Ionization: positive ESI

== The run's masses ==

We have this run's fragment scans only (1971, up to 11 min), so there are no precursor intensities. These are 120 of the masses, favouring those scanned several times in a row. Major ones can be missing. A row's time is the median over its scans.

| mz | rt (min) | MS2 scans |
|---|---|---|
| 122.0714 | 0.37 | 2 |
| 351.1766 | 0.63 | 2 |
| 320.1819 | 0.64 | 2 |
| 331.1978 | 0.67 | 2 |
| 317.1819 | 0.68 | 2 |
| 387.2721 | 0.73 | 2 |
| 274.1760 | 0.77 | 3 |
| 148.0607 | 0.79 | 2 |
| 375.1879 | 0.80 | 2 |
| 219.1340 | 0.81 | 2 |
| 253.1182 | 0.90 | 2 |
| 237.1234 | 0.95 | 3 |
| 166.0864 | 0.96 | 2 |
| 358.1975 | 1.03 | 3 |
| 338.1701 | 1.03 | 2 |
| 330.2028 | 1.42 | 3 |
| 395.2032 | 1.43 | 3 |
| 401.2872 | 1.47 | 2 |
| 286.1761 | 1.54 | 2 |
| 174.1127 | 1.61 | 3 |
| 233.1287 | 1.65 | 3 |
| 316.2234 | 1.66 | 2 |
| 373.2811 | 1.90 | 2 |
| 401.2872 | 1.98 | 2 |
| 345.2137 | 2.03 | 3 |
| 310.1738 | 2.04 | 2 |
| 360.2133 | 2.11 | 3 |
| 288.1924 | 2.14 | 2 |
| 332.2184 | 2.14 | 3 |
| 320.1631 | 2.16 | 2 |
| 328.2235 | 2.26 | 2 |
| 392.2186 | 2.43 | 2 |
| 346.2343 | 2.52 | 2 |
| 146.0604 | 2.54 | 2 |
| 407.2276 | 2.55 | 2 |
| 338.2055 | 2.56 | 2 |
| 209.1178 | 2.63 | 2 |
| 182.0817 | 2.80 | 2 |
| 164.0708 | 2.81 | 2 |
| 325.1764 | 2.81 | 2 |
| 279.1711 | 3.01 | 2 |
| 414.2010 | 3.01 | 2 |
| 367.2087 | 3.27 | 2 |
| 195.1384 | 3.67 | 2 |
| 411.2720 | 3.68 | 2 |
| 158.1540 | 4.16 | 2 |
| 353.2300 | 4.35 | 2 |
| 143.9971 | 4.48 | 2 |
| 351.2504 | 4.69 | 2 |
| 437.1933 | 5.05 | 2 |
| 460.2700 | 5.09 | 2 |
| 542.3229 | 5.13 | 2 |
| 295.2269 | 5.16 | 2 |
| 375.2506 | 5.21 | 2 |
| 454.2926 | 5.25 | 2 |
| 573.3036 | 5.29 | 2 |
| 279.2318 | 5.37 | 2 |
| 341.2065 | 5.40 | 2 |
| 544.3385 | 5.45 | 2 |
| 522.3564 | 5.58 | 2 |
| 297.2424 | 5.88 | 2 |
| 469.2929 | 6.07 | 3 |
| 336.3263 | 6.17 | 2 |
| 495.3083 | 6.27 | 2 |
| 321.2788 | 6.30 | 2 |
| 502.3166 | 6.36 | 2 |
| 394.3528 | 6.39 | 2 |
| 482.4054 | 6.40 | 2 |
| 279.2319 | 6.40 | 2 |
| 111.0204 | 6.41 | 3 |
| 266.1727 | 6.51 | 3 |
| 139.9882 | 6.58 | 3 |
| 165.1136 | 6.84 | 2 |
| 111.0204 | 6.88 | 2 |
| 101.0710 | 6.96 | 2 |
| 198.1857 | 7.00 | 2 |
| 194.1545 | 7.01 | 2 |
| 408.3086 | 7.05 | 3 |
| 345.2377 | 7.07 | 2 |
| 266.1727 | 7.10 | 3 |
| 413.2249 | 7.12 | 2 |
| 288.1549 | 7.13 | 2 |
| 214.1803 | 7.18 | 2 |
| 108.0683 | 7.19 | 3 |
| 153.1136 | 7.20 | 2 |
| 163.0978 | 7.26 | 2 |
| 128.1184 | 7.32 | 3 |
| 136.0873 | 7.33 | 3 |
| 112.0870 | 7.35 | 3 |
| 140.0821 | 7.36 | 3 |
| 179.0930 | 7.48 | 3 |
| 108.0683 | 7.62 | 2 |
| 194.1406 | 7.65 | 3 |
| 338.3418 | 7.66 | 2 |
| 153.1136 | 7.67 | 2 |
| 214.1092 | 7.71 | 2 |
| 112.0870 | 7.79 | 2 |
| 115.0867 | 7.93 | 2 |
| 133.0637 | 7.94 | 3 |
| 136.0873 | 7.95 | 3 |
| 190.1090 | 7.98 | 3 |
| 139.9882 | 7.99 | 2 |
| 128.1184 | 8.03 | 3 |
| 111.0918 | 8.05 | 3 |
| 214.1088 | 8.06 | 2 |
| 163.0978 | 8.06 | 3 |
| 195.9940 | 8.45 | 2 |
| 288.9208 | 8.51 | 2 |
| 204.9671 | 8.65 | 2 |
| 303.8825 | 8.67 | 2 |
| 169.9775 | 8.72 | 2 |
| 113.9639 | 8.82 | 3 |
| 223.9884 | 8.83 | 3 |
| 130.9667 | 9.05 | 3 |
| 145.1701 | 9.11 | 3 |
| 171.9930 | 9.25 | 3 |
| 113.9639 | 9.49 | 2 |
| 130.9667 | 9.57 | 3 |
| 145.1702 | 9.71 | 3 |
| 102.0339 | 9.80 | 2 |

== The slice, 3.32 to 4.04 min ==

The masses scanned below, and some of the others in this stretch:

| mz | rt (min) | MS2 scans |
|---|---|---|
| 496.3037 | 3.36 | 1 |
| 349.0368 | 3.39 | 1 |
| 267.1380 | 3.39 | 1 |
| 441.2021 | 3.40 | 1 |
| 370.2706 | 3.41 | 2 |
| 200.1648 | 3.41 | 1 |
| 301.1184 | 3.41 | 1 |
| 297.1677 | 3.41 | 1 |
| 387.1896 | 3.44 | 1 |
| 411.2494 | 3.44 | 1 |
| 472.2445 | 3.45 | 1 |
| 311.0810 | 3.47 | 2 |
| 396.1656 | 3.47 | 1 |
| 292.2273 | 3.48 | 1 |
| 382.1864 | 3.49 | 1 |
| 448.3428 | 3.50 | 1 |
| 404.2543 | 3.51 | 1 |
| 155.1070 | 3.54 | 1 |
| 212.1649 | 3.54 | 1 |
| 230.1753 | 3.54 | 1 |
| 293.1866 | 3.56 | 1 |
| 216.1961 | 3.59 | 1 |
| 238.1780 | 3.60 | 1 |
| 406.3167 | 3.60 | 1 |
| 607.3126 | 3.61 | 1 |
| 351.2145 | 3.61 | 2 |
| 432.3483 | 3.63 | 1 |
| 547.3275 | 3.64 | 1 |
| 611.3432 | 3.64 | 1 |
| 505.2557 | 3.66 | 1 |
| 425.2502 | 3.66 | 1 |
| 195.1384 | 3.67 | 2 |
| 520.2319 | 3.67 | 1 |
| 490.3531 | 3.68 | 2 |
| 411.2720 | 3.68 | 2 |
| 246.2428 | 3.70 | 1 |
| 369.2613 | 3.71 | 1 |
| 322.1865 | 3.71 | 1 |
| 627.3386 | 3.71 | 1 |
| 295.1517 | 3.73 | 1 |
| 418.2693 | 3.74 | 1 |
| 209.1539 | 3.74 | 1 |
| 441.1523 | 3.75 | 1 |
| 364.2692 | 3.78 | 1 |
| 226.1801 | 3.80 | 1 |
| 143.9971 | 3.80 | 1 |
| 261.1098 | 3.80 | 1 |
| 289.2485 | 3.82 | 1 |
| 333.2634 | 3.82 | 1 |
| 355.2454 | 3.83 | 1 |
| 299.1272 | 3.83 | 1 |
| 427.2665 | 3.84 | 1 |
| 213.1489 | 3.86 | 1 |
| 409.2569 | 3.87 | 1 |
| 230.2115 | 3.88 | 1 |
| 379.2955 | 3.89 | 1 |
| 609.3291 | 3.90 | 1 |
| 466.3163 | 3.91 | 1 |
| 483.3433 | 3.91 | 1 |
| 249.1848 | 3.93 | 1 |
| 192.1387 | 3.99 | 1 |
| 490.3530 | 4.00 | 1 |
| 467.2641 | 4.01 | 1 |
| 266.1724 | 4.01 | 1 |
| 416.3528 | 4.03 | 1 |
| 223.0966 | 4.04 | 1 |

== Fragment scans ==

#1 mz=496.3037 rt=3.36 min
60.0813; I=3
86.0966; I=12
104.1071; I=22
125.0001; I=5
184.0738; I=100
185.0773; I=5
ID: [M+H]+ of PC 15:0, C23H46NO8P. (p = 0.95).
Annotated peaks: 86.0966 = C5H12N+; 104.1071 = C5H14NO+; 125.0001 = C2H6O4P+; 184.0738 = C5H15NO4P+

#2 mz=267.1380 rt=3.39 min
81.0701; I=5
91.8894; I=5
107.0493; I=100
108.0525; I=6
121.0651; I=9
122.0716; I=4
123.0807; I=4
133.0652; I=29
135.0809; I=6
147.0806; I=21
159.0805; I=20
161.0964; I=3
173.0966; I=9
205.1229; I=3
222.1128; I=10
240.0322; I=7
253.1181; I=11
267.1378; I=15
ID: Ion C18H19O2+, likely [M+H]+ of C18H18O2; structure open. (p = 0.76).
Structure candidates for C18H18O2 [M+H]+, most likely first: 4b,5,6,10b,11,12-hexahydrochrysene-2,8-diol, Oc1ccc2c(c1)CCC1c3ccc(O)cc3CCC21, p=0.08; Oc1ccc2c(c1)CCC1(C2)Cc2ccc(O)cc2C1, p=0.05; Oc1ccc2c(c1)CC1(CC2)Cc2ccc(O)cc2C1, p=0.04; other, p=0.83
Annotated peaks: 81.0701 = C6H9+; 107.0493 = C7H7O+; 121.0651 = C8H9O+; 133.0652 = C9H9O+; 135.0809 = C9H11O+; 147.0806 = C10H11O+; 159.0805 = C11H11O+; 173.0966 = C12H13O+; 267.1378 = C18H19O2+ (precursor)

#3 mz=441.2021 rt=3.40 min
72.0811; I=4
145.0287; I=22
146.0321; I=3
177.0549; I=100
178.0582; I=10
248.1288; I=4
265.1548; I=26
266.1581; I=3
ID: Level 3: C24H28N2O6 | [M+H]+ | Diferuloyl putrescine or isomer | COc1cc(C=CC(=O)NCCCCNC(=O)C=Cc2ccc(O)c(OC)c2)ccc1O. Class: Phenols.
Annotated peaks: 145.0287 = C9H5O2+; 177.0549 = C10H9O3+; 248.1288 = C14H18NO3+; 265.1548 = C14H21N2O3+

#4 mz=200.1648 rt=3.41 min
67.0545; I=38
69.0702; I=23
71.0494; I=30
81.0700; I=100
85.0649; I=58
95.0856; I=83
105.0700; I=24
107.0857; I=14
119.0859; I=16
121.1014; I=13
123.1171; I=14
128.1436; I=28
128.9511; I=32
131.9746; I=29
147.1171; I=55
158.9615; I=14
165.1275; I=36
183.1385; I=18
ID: Composition C11H22NO2+; not identified further. (p = 0.96).
Annotated peaks: 67.0545 = C5H7+; 69.0702 = C5H9+; 71.0494 = C4H7O+; 81.0700 = C6H9+; 85.0649 = C5H9O+; 95.0856 = C7H11+; 105.0700 = C8H9+; 107.0857 = C8H11+; 119.0859 = C9H11+; 121.1014 = C9H13+; 123.1171 = C9H15+; 147.1171 = C11H15+; 165.1275 = C11H17O+; 183.1385 = C11H19O2+

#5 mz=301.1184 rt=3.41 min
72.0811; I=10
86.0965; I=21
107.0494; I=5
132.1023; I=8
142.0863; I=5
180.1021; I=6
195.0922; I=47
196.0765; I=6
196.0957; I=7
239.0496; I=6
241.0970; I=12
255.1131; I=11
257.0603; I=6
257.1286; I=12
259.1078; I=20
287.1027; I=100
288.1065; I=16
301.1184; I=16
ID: Ion C16H17N2O4+, likely [M+H]+ of C16H16N2O4; structure open. (p = 0.78).
Annotated peaks: 72.0811 = C4H10N+; 107.0494 = C7H7O+; 142.0863 = C7H12NO2+; 180.1021 = C10H14NO2+; 195.0922 = C13H11N2+; 196.0765 = C13H10NO+; 241.0970 = C14H13N2O2+; 255.1131 = C15H15N2O2+; 257.1286 = C15H17N2O2+; 259.1078 = C14H15N2O3+; 287.1027 = C15H15N2O4+; 301.1184 = C16H17N2O4+ (precursor)

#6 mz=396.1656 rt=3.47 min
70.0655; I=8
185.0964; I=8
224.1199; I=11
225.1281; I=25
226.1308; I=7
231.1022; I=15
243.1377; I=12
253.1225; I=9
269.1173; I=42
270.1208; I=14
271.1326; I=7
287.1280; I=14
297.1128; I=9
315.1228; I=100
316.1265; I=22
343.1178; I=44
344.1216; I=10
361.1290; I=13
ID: Ion C19H26NO8+, likely [M+NH4]+ of C19H22O8; structure open. (p = 0.96).
Annotated peaks: 185.0964 = C13H13O+; 224.1199 = C16H16O+•; 225.1281 = C16H17O+; 231.1022 = C14H15O3+; 243.1377 = C16H19O2+; 253.1225 = C17H17O2+; 269.1173 = C17H17O3+; 271.1326 = C17H19O3+; 287.1280 = C17H19O4+; 297.1128 = C18H17O4+; 315.1228 = C18H19O5+; 343.1178 = C19H19O6+; 361.1290 = C19H21O7+

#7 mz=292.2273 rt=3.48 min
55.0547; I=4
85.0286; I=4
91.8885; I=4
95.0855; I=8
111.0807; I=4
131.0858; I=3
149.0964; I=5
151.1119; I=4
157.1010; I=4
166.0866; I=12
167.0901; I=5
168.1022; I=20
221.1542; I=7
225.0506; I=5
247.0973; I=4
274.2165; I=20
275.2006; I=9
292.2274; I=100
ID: Composition C18H30NO2+; not identified further. (p = 1.00).
Structure candidates, most likely first: Nandrolone, CC12CCC3C4CCC(=O)C=C4CCC3C1CCC2O as [M+NH4]+, p=0.23; CC12CCC3C(CCC4NC(=O)CCC43C)C1CCC2O as [M+H]+, p=0.08; other, p=0.69
Annotated peaks: 55.0547 = C4H7+; 85.0286 = C4H5O2+; 95.0855 = C7H11+; 111.0807 = C7H11O+; 131.0858 = C10H11+; 149.0964 = C10H13O+; 151.1119 = C10H15O+; 157.1010 = C12H13+; 166.0866 = C9H12NO2+; 168.1022 = C9H14NO2+; 221.1542 = C14H21O2+; 274.2165 = C18H28NO+; 275.2006 = C18H27O2+; 292.2274 = C18H30NO2+ (precursor)

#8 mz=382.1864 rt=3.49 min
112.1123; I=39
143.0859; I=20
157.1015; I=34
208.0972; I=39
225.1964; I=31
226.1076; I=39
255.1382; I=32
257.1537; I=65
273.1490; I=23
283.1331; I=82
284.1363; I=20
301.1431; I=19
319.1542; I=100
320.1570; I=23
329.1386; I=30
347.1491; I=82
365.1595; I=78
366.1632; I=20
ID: Composition C19H28NO7+; not identified further. (p = 1.00).
Annotated peaks: 143.0859 = C11H11+; 157.1015 = C12H13+; 208.0972 = C11H14NO3+; 226.1076 = C11H16NO4+; 255.1382 = C17H19O2+; 257.1537 = C17H21O2+; 273.1490 = C17H21O3+; 283.1331 = C18H19O3+; 301.1431 = C18H21O4+; 319.1542 = C18H23O5+; 329.1386 = C19H21O5+; 347.1491 = C19H23O6+; 365.1595 = C19H25O7+

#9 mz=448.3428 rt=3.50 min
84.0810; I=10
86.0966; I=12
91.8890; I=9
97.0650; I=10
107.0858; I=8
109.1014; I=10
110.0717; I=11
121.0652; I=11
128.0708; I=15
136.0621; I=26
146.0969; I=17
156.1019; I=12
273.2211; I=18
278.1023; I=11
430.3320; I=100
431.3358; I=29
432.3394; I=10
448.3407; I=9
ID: Composition C27H46NO4+; not identified further. (p = 0.92).
Annotated peaks: 84.0810 = C5H10N+; 86.0966 = C5H12N+; 97.0650 = C6H9O+; 107.0858 = C8H11+; 109.1014 = C8H13+; 121.0652 = C8H9O+; 128.0708 = C6H10NO2+; 146.0969 = C10H12N+; 156.1019 = C8H14NO2+; 273.2211 = C19H29O+; 430.3320 = C27H44NO3+; 448.3407 = C27H46NO4+ (precursor)

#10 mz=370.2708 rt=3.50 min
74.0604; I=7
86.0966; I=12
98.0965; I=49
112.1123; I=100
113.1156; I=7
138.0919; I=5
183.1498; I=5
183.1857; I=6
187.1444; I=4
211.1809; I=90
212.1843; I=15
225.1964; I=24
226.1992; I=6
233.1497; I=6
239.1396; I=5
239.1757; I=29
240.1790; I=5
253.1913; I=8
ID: Ion C19H36N3O4+, likely [M+H]+ of C19H35N3O4; structure open. (p = 0.74). Likely class: Carboxylic acids and derivatives.
Annotated peaks: 74.0604 = C3H8NO+; 86.0966 = C5H12N+; 98.0965 = C6H12N+; 112.1123 = C7H14N+; 138.0919 = C8H12NO+; 183.1498 = C10H19N2O+; 183.1857 = C11H23N2+; 187.1444 = C9H19N2O2+; 211.1809 = C12H23N2O+; 225.1964 = C13H25N2O+; 233.1497 = C10H21N2O4+; 239.1396 = C12H19N2O3+; 239.1757 = C13H23N2O2+; 253.1913 = C14H25N2O2+

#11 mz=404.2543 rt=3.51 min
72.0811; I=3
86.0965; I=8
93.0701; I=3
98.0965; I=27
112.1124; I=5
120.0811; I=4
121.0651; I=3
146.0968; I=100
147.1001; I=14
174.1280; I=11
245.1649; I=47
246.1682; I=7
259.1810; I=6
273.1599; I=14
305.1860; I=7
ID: Candidate ion formulas, none certain: C22H34N3O4+ 0.72. If right, neutral C22H33N3O4, [M+H]+. If C22H34N3O4+: assigned ions: 305.1860 C17H25N2O3+, 273.1599 C16H21N2O2+, 259.1810 C16H23N2O+, 245.1649 C15H21N2O+, 174.1280 C12H16N+, 146.0968 C10H12N+, 120.0811 C8H10N+, 112.1124 C7H14N+, 98.0965 C6H12N+, 86.0965 C5H12N+.

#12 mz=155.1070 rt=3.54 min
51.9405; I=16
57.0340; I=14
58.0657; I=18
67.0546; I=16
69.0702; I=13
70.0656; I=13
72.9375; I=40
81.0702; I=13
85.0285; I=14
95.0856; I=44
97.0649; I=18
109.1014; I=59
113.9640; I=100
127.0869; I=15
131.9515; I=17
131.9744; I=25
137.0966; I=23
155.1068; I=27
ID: Losses from the precursor: H2O to 137.0966, CH2O2 to 109.1014, C2H4O2 to 95.0856. Low-mass fragments fit 137.0966 C9H13O+, 127.0869 C6H11N2O+, 109.1014 C8H13+, 97.0649 C6H9O+, 95.0856 C7H11+, 85.0285 C4H5O2+, 81.0702 C6H9+, 69.0702 C5H9+, 67.0546 C5H7+, 57.0340 C3H5O+.

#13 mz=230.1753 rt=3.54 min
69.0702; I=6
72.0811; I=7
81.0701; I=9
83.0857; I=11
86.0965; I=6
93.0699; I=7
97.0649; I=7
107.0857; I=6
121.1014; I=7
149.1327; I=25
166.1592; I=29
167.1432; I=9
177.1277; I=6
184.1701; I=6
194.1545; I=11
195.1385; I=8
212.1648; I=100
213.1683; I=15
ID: Ion C12H24NO3+, likely [M+H]+ of C12H23NO3; structure open. (p = 0.96).
Structure candidates for C12H23NO3 [M+H]+, most likely first: 12-amino-12-oxododecanoic acid, NC(=O)CCCCCCCCCCC(=O)O (in silico), p=0.21; other, p=0.79
Annotated peaks: 69.0702 = C5H9+; 72.0811 = C4H10N+; 81.0701 = C6H9+; 83.0857 = C6H11+; 86.0965 = C5H12N+; 93.0699 = C7H9+; 97.0649 = C6H9O+; 107.0857 = C8H11+; 121.1014 = C9H13+; 149.1327 = C11H17+; 166.1592 = C11H20N+; 167.1432 = C11H19O+; 177.1277 = C12H17O+; 184.1701 = C11H22NO+; 194.1545 = C12H20NO+; 195.1385 = C12H19O2+; 212.1648 = C12H22NO2+

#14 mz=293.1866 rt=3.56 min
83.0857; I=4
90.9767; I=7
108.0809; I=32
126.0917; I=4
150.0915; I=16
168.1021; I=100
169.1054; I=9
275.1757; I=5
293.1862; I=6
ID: Composition C16H25N2O3+; not identified further. (p = 0.98).
Annotated peaks: 108.0809 = C7H10N+; 126.0917 = C7H12NO+; 150.0915 = C9H12NO+; 168.1021 = C9H14NO2+; 275.1757 = C16H23N2O2+; 293.1862 = C16H25N2O3+ (precursor)

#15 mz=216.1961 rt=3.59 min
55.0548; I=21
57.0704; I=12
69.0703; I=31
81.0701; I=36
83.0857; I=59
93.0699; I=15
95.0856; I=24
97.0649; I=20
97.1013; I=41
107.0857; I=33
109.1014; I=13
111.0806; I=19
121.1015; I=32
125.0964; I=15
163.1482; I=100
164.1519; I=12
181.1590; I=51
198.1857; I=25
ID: Composition C12H26NO2+; not identified further. (p = 1.00).
Annotated peaks: 55.0548 = C4H7+; 57.0704 = C4H9+; 69.0703 = C5H9+; 81.0701 = C6H9+; 83.0857 = C6H11+; 93.0699 = C7H9+; 95.0856 = C7H11+; 97.0649 = C6H9O+; 97.1013 = C7H13+; 107.0857 = C8H11+; 109.1014 = C8H13+; 111.0806 = C7H11O+; 121.1015 = C9H13+; 163.1482 = C12H19+; 181.1590 = C12H21O+; 198.1857 = C12H24NO+

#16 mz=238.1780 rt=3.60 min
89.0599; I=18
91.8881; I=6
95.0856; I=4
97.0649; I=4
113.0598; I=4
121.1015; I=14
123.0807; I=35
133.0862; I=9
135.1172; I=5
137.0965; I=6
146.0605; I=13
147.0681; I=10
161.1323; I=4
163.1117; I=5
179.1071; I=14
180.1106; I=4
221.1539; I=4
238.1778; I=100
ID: Composition C12H25NNaO2+; not identified further. Another ion of the same compound would help confirm this. (p = 0.98).
Annotated peaks: 95.0856 = C7H11+; 97.0649 = C6H9O+; 113.0598 = C6H9O2+; 121.1015 = C9H13+; 123.0807 = C8H11O+; 135.1172 = C10H15+; 137.0965 = C9H13O+; 161.1323 = C12H17+; 238.1778 = C12H25NNaO2+ (precursor)

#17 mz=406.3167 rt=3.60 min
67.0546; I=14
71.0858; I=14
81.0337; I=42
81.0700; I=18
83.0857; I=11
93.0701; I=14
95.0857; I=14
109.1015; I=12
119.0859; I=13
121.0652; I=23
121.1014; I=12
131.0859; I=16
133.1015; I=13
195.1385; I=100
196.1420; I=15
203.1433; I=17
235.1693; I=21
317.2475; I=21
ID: Ion C21H44NO6+, likely [M+NH4]+ of C21H40O6; structure open. (p = 0.93).
Annotated peaks: 67.0546 = C5H7+; 71.0858 = C5H11+; 81.0337 = C5H5O+; 81.0700 = C6H9+; 83.0857 = C6H11+; 93.0701 = C7H9+; 95.0857 = C7H11+; 109.1015 = C8H13+; 119.0859 = C9H11+; 121.0652 = C8H9O+; 121.1014 = C9H13+; 131.0859 = C10H11+; 133.1015 = C10H13+; 195.1385 = C12H19O2+; 203.1433 = C14H19O+; 317.2475 = C21H33O2+

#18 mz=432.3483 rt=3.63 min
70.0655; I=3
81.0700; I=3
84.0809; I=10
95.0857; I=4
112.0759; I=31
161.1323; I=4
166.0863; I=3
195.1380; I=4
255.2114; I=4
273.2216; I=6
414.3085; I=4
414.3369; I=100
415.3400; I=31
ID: [M+H]+ of C27H45NO3; a weak lead is CC1CNC2C(C)C3C(CC4C5CCC6CC(O)CCC6(C)C5CCC43C)OC2(O)C1 or something close to it. (p = 0.51). Likely class: Steroids and steroid derivatives.
Structure candidates for C27H45NO3 [M+H]+, most likely first: CC1CNC2C(C)C3C(CC4C5CCC6CC(O)CCC6(C)C5CCC43C)OC2(O)C1, p=0.35; CC1CNC2(CC1O)OC1CC3C4CCC5CC(O)CCC5(C)C4CCC3(C)C1C2C, p=0.06; Peimine, CC1CCC2N(C1)CC1C3CC4C(CC(O)C5CC(O)CCC54C)C3CCC1C2(C)O, p=0.03; other, p=0.56
Annotated peaks: 84.0809 = C5H10N+; 95.0857 = C7H11+; 112.0759 = C6H10NO+; 161.1323 = C12H17+; 195.1380 = C12H19O2+; 255.2114 = C19H27+; 273.2216 = C19H29O+; 414.3369 = C27H44NO2+

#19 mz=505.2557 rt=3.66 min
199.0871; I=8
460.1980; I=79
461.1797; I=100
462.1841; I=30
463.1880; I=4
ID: Best ion formula, uncertain: C27H33N6O4+. Some main peaks are unassigned, so the spectrum may be mixed.

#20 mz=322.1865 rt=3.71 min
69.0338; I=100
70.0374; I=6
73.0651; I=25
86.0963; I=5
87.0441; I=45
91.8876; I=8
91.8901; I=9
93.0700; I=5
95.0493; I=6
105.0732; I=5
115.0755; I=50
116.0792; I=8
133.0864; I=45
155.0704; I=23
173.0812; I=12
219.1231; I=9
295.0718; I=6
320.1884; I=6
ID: Tentatively CCOC(=O)CC(C)OC(=O)CC(C)OC(=O)CC(C)O (C14H24O7, [M+NH4]+). (p = 0.51). Likely class: Carboxylic acids and derivatives.
Structure candidates for C14H24O7 [M+NH4]+, most likely first: CCOC(=O)CC(C)OC(=O)CC(C)OC(=O)CC(C)O, p=0.51; other, p=0.49
Annotated peaks: 69.0338 = C4H5O+; 73.0651 = C4H9O+; 87.0441 = C4H7O2+; 93.0700 = C7H9+; 95.0493 = C6H7O+; 115.0755 = C6H11O2+; 133.0864 = C6H13O3+; 155.0704 = C8H11O3+; 173.0812 = C8H13O4+; 219.1231 = C10H19O5+

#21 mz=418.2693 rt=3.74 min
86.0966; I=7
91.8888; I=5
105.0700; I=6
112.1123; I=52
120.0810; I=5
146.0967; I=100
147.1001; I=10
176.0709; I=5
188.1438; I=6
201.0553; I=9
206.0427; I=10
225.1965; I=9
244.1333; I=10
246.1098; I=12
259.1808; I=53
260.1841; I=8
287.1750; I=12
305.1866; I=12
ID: Best ion formula, uncertain: C23H36N3O4+. (p = 0.64).
Annotated peaks: 86.0966 = C5H12N+; 105.0700 = C8H9+; 112.1123 = C7H14N+; 120.0810 = C8H10N+; 146.0967 = C10H12N+; 176.0709 = C10H10NO2+; 188.1438 = C13H18N+; 201.0553 = C12H9O3+; 225.1965 = C13H25N2O+; 244.1333 = C15H18NO2+; 259.1808 = C16H23N2O+; 287.1750 = C17H23N2O2+; 305.1866 = C17H25N2O3+

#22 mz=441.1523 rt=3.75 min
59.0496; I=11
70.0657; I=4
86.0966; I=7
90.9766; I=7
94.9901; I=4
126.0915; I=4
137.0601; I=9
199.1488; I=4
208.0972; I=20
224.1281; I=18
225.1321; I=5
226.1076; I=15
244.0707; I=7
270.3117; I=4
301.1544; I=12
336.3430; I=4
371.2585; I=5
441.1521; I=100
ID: Low-mass fragments fit 137.0601 C8H9O2+, 126.0915 C7H12NO+, 86.0966 C5H12N+, 70.0657 C4H8N+, 59.0496 C3H7O+.

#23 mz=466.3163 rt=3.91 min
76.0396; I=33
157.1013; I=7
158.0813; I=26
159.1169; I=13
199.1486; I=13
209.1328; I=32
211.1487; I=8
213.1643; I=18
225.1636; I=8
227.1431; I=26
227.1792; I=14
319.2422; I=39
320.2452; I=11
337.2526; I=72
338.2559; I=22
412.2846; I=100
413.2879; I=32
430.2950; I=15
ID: C26H43NO6, seen as [M+H]+. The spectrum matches glycocholic acid, C12(C)CCC(O)CC1CC(O)C1C2CC(O)C2(C)C(C(C)CCC(=O)NCC(=O)O)CCC12 (MSI level 2). (Lipids and lipid-like molecules > Steroids and steroid derivatives).
Annotated peaks: 76.0396 = C2H6NO2+; 157.1013 = C12H13+; 158.0813 = C7H12NO3+; 159.1169 = C12H15+; 199.1486 = C15H19+; 209.1328 = C16H17+; 211.1487 = C16H19+; 213.1643 = C16H21+; 225.1636 = C17H21+; 227.1431 = C16H19O+; 227.1792 = C17H23+; 319.2422 = C24H31+; 337.2526 = C24H33O+; 412.2846 = C26H38NO3+; 430.2950 = C26H40NO4+

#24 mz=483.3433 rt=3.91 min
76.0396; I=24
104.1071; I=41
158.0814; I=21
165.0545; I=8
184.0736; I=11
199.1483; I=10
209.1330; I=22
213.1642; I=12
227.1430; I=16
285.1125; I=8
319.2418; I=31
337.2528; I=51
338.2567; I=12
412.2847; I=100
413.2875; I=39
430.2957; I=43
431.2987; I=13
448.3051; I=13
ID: Comes out with scan 23, and the two masses fit one molecule, C26H43NO6, as [M+H]+ there and [M+NH4]+ here. [M+NH4]+ of C26H43NO6. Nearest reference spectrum glycocholic acid, CC(CCC(=O)NCC(=O)O)C1CCC2C3C(O)CC4CC(O)CCC4(C)C3CC(O)C12C; the fit is partial, so an isomer is as likely. Compound class: Steroids and steroid derivatives.
Annotated peaks: 76.0396 = C2H6NO2+; 158.0814 = C7H12NO3+; 199.1483 = C15H19+; 209.1330 = C16H17+; 213.1642 = C16H21+; 227.1430 = C16H19O+; 319.2418 = C24H31+; 337.2528 = C24H33O+; 412.2847 = C26H38NO3+; 430.2957 = C26H40NO4+

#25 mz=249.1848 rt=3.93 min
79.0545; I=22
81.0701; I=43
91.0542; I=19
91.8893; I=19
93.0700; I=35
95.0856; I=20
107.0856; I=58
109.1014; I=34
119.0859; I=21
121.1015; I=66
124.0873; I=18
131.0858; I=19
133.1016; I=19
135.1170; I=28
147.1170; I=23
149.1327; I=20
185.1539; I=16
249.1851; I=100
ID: Composition C16H25O2+; not identified further. (p = 1.00).
Annotated peaks: 79.0545 = C6H7+; 81.0701 = C6H9+; 91.0542 = C7H7+; 93.0700 = C7H9+; 95.0856 = C7H11+; 107.0856 = C8H11+; 109.1014 = C8H13+; 119.0859 = C9H11+; 121.1015 = C9H13+; 131.0858 = C10H11+; 133.1016 = C10H13+; 135.1170 = C10H15+; 147.1170 = C11H15+; 149.1327 = C11H17+; 185.1539 = C11H21O2+; 249.1851 = C16H25O2+ (precursor)

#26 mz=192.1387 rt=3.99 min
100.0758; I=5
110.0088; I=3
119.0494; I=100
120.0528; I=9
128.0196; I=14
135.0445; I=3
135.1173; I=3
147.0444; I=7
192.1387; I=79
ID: Composition C12H18NO+; not identified further. (p = 1.00). Likely class: Benzene and substituted derivatives.
Annotated peaks: 100.0758 = C5H10NO+; 119.0494 = C8H7O+; 192.1387 = C12H18NO+ (precursor)

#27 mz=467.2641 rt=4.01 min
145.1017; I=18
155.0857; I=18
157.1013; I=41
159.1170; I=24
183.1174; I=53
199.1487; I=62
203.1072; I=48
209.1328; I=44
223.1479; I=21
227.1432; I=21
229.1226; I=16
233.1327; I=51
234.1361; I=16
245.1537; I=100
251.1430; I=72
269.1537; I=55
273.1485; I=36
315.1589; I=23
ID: Ion C25H39O8+, likely [M+H]+ of C25H38O8; structure open. (p = 0.96).
Annotated peaks: 145.1017 = C11H13+; 155.0857 = C12H11+; 157.1013 = C12H13+; 159.1170 = C12H15+; 183.1174 = C14H15+; 199.1487 = C15H19+; 203.1072 = C13H15O2+; 209.1328 = C16H17+; 223.1479 = C17H19+; 227.1432 = C16H19O+; 229.1226 = C15H17O2+; 233.1327 = C18H17+; 245.1537 = C16H21O2+; 251.1430 = C18H19O+; 273.1485 = C17H21O3+

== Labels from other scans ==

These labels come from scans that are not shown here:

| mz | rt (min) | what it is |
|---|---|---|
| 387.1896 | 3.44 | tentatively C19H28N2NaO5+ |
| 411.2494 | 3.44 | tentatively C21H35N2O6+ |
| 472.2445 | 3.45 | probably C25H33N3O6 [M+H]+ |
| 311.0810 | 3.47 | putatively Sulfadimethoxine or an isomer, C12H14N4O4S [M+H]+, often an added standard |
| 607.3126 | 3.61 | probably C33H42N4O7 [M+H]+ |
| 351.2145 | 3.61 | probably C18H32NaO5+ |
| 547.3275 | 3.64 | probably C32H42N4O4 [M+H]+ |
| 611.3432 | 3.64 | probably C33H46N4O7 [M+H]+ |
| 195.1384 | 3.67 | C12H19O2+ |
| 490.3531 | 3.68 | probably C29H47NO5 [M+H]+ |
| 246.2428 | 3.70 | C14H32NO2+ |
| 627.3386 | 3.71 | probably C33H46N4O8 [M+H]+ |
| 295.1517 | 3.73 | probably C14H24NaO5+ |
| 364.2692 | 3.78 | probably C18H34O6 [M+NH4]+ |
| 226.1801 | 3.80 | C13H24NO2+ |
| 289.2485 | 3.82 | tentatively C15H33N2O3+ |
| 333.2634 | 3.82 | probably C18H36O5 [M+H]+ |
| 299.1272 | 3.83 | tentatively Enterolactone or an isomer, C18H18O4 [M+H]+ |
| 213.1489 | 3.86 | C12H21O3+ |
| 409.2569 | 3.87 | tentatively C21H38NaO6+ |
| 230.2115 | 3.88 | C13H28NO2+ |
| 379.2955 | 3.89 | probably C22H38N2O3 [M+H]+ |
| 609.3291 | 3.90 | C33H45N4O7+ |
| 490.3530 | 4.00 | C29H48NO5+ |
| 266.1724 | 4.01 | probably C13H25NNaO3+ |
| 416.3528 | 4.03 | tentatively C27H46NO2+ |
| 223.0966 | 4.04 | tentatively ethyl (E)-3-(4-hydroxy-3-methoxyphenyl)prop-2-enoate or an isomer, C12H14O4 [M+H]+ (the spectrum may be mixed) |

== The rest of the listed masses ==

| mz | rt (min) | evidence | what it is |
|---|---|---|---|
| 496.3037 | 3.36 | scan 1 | PC 15:0, C23H46NO8P [M+H]+ |
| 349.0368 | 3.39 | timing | probably [M+K]+ of the molecule that gives 311.0810 (putatively Sulfadimethoxine or an isomer), often an added standard |
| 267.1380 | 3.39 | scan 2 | probably C18H18O2 [M+H]+ |
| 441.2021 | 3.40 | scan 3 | tentatively Diferuloyl putrescine or an isomer, C24H28N2O6 [M+H]+ |
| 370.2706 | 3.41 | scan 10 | probably C19H35N3O4 [M+H]+ |
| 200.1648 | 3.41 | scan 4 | C11H22NO2+ |
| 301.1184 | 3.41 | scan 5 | probably C16H16N2O4 [M+H]+ |
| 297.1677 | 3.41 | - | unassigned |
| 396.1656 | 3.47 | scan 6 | probably C19H22O8 [M+NH4]+ |
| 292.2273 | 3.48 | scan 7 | C18H30NO2+ |
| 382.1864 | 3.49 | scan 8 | C19H28NO7+ |
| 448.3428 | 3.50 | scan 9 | C27H46NO4+ |
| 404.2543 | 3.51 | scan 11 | unassigned |
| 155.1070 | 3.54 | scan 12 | unassigned |
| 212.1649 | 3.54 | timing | probably [M+H-H2O]+ of the molecule that gives 230.1753 (C12H23NO3) |
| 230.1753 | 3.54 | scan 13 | probably C12H23NO3 [M+H]+ |
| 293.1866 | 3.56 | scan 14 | C16H25N2O3+ |
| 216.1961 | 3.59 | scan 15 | C12H26NO2+ |
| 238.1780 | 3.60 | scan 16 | probably C12H25NNaO2+ |
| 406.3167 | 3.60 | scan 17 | probably C21H40O6 [M+NH4]+ |
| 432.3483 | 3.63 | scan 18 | tentatively CC1CNC2C(C)C3C(CC4C5CCC6CC(O)CCC6(C)C5CCC43C)OC2(O)C1 or an isomer, C27H45NO3 [M+H]+ |
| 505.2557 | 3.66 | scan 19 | tentatively C27H33N6O4+ (the spectrum may be mixed) |
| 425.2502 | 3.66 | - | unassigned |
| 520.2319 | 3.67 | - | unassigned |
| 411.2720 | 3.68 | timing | probably [M+Na]+ of the molecule that gives 406.3167 (C21H40O6) |
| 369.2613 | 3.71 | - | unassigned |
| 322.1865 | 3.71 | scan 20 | tentatively CCOC(=O)CC(C)OC(=O)CC(C)OC(=O)CC(C)O, C14H24O7 [M+NH4]+, usually a lab contaminant |
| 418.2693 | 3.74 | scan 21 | tentatively C23H36N3O4+ |
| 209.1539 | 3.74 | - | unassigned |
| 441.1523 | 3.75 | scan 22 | unassigned |
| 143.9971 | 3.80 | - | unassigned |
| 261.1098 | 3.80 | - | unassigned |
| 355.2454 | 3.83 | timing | probably [M+Na]+ of the molecule that gives 333.2634 (C18H36O5) |
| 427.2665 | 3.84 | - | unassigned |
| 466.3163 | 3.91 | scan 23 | putatively glycocholic acid, C26H43NO6 [M+H]+ |
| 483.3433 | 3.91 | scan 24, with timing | probably [M+NH4]+ of the molecule that gives 466.3163 (putatively glycocholic acid) |
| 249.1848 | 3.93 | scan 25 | C16H25O2+ |
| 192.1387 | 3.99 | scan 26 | C12H18NO+ |
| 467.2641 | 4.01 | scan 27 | probably C25H38O8 [M+H]+ |

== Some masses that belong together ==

- At 3.47 min, 2 masses probably come from one molecule, putatively Sulfadimethoxine or an isomer (C12H14N4O4S), often an added standard: 311.0810 [M+H]+ and 349.0368 [M+K]+.
- At 3.54 min, 2 masses probably come from one molecule, C12H23NO3: 230.1753 [M+H]+ and 212.1649 [M+H-H2O]+.
- At 3.60 min, 2 masses probably come from one molecule, C21H40O6: 406.3167 [M+NH4]+ and 411.2720 [M+Na]+.
- At 3.82 min, 2 masses probably come from one molecule, C18H36O5: 333.2634 [M+H]+ and 355.2454 [M+Na]+.
- At 3.91 min, 2 masses probably come from one molecule, putatively glycocholic acid (C26H43NO6): 466.3163 [M+H]+ and 483.3433 [M+NH4]+.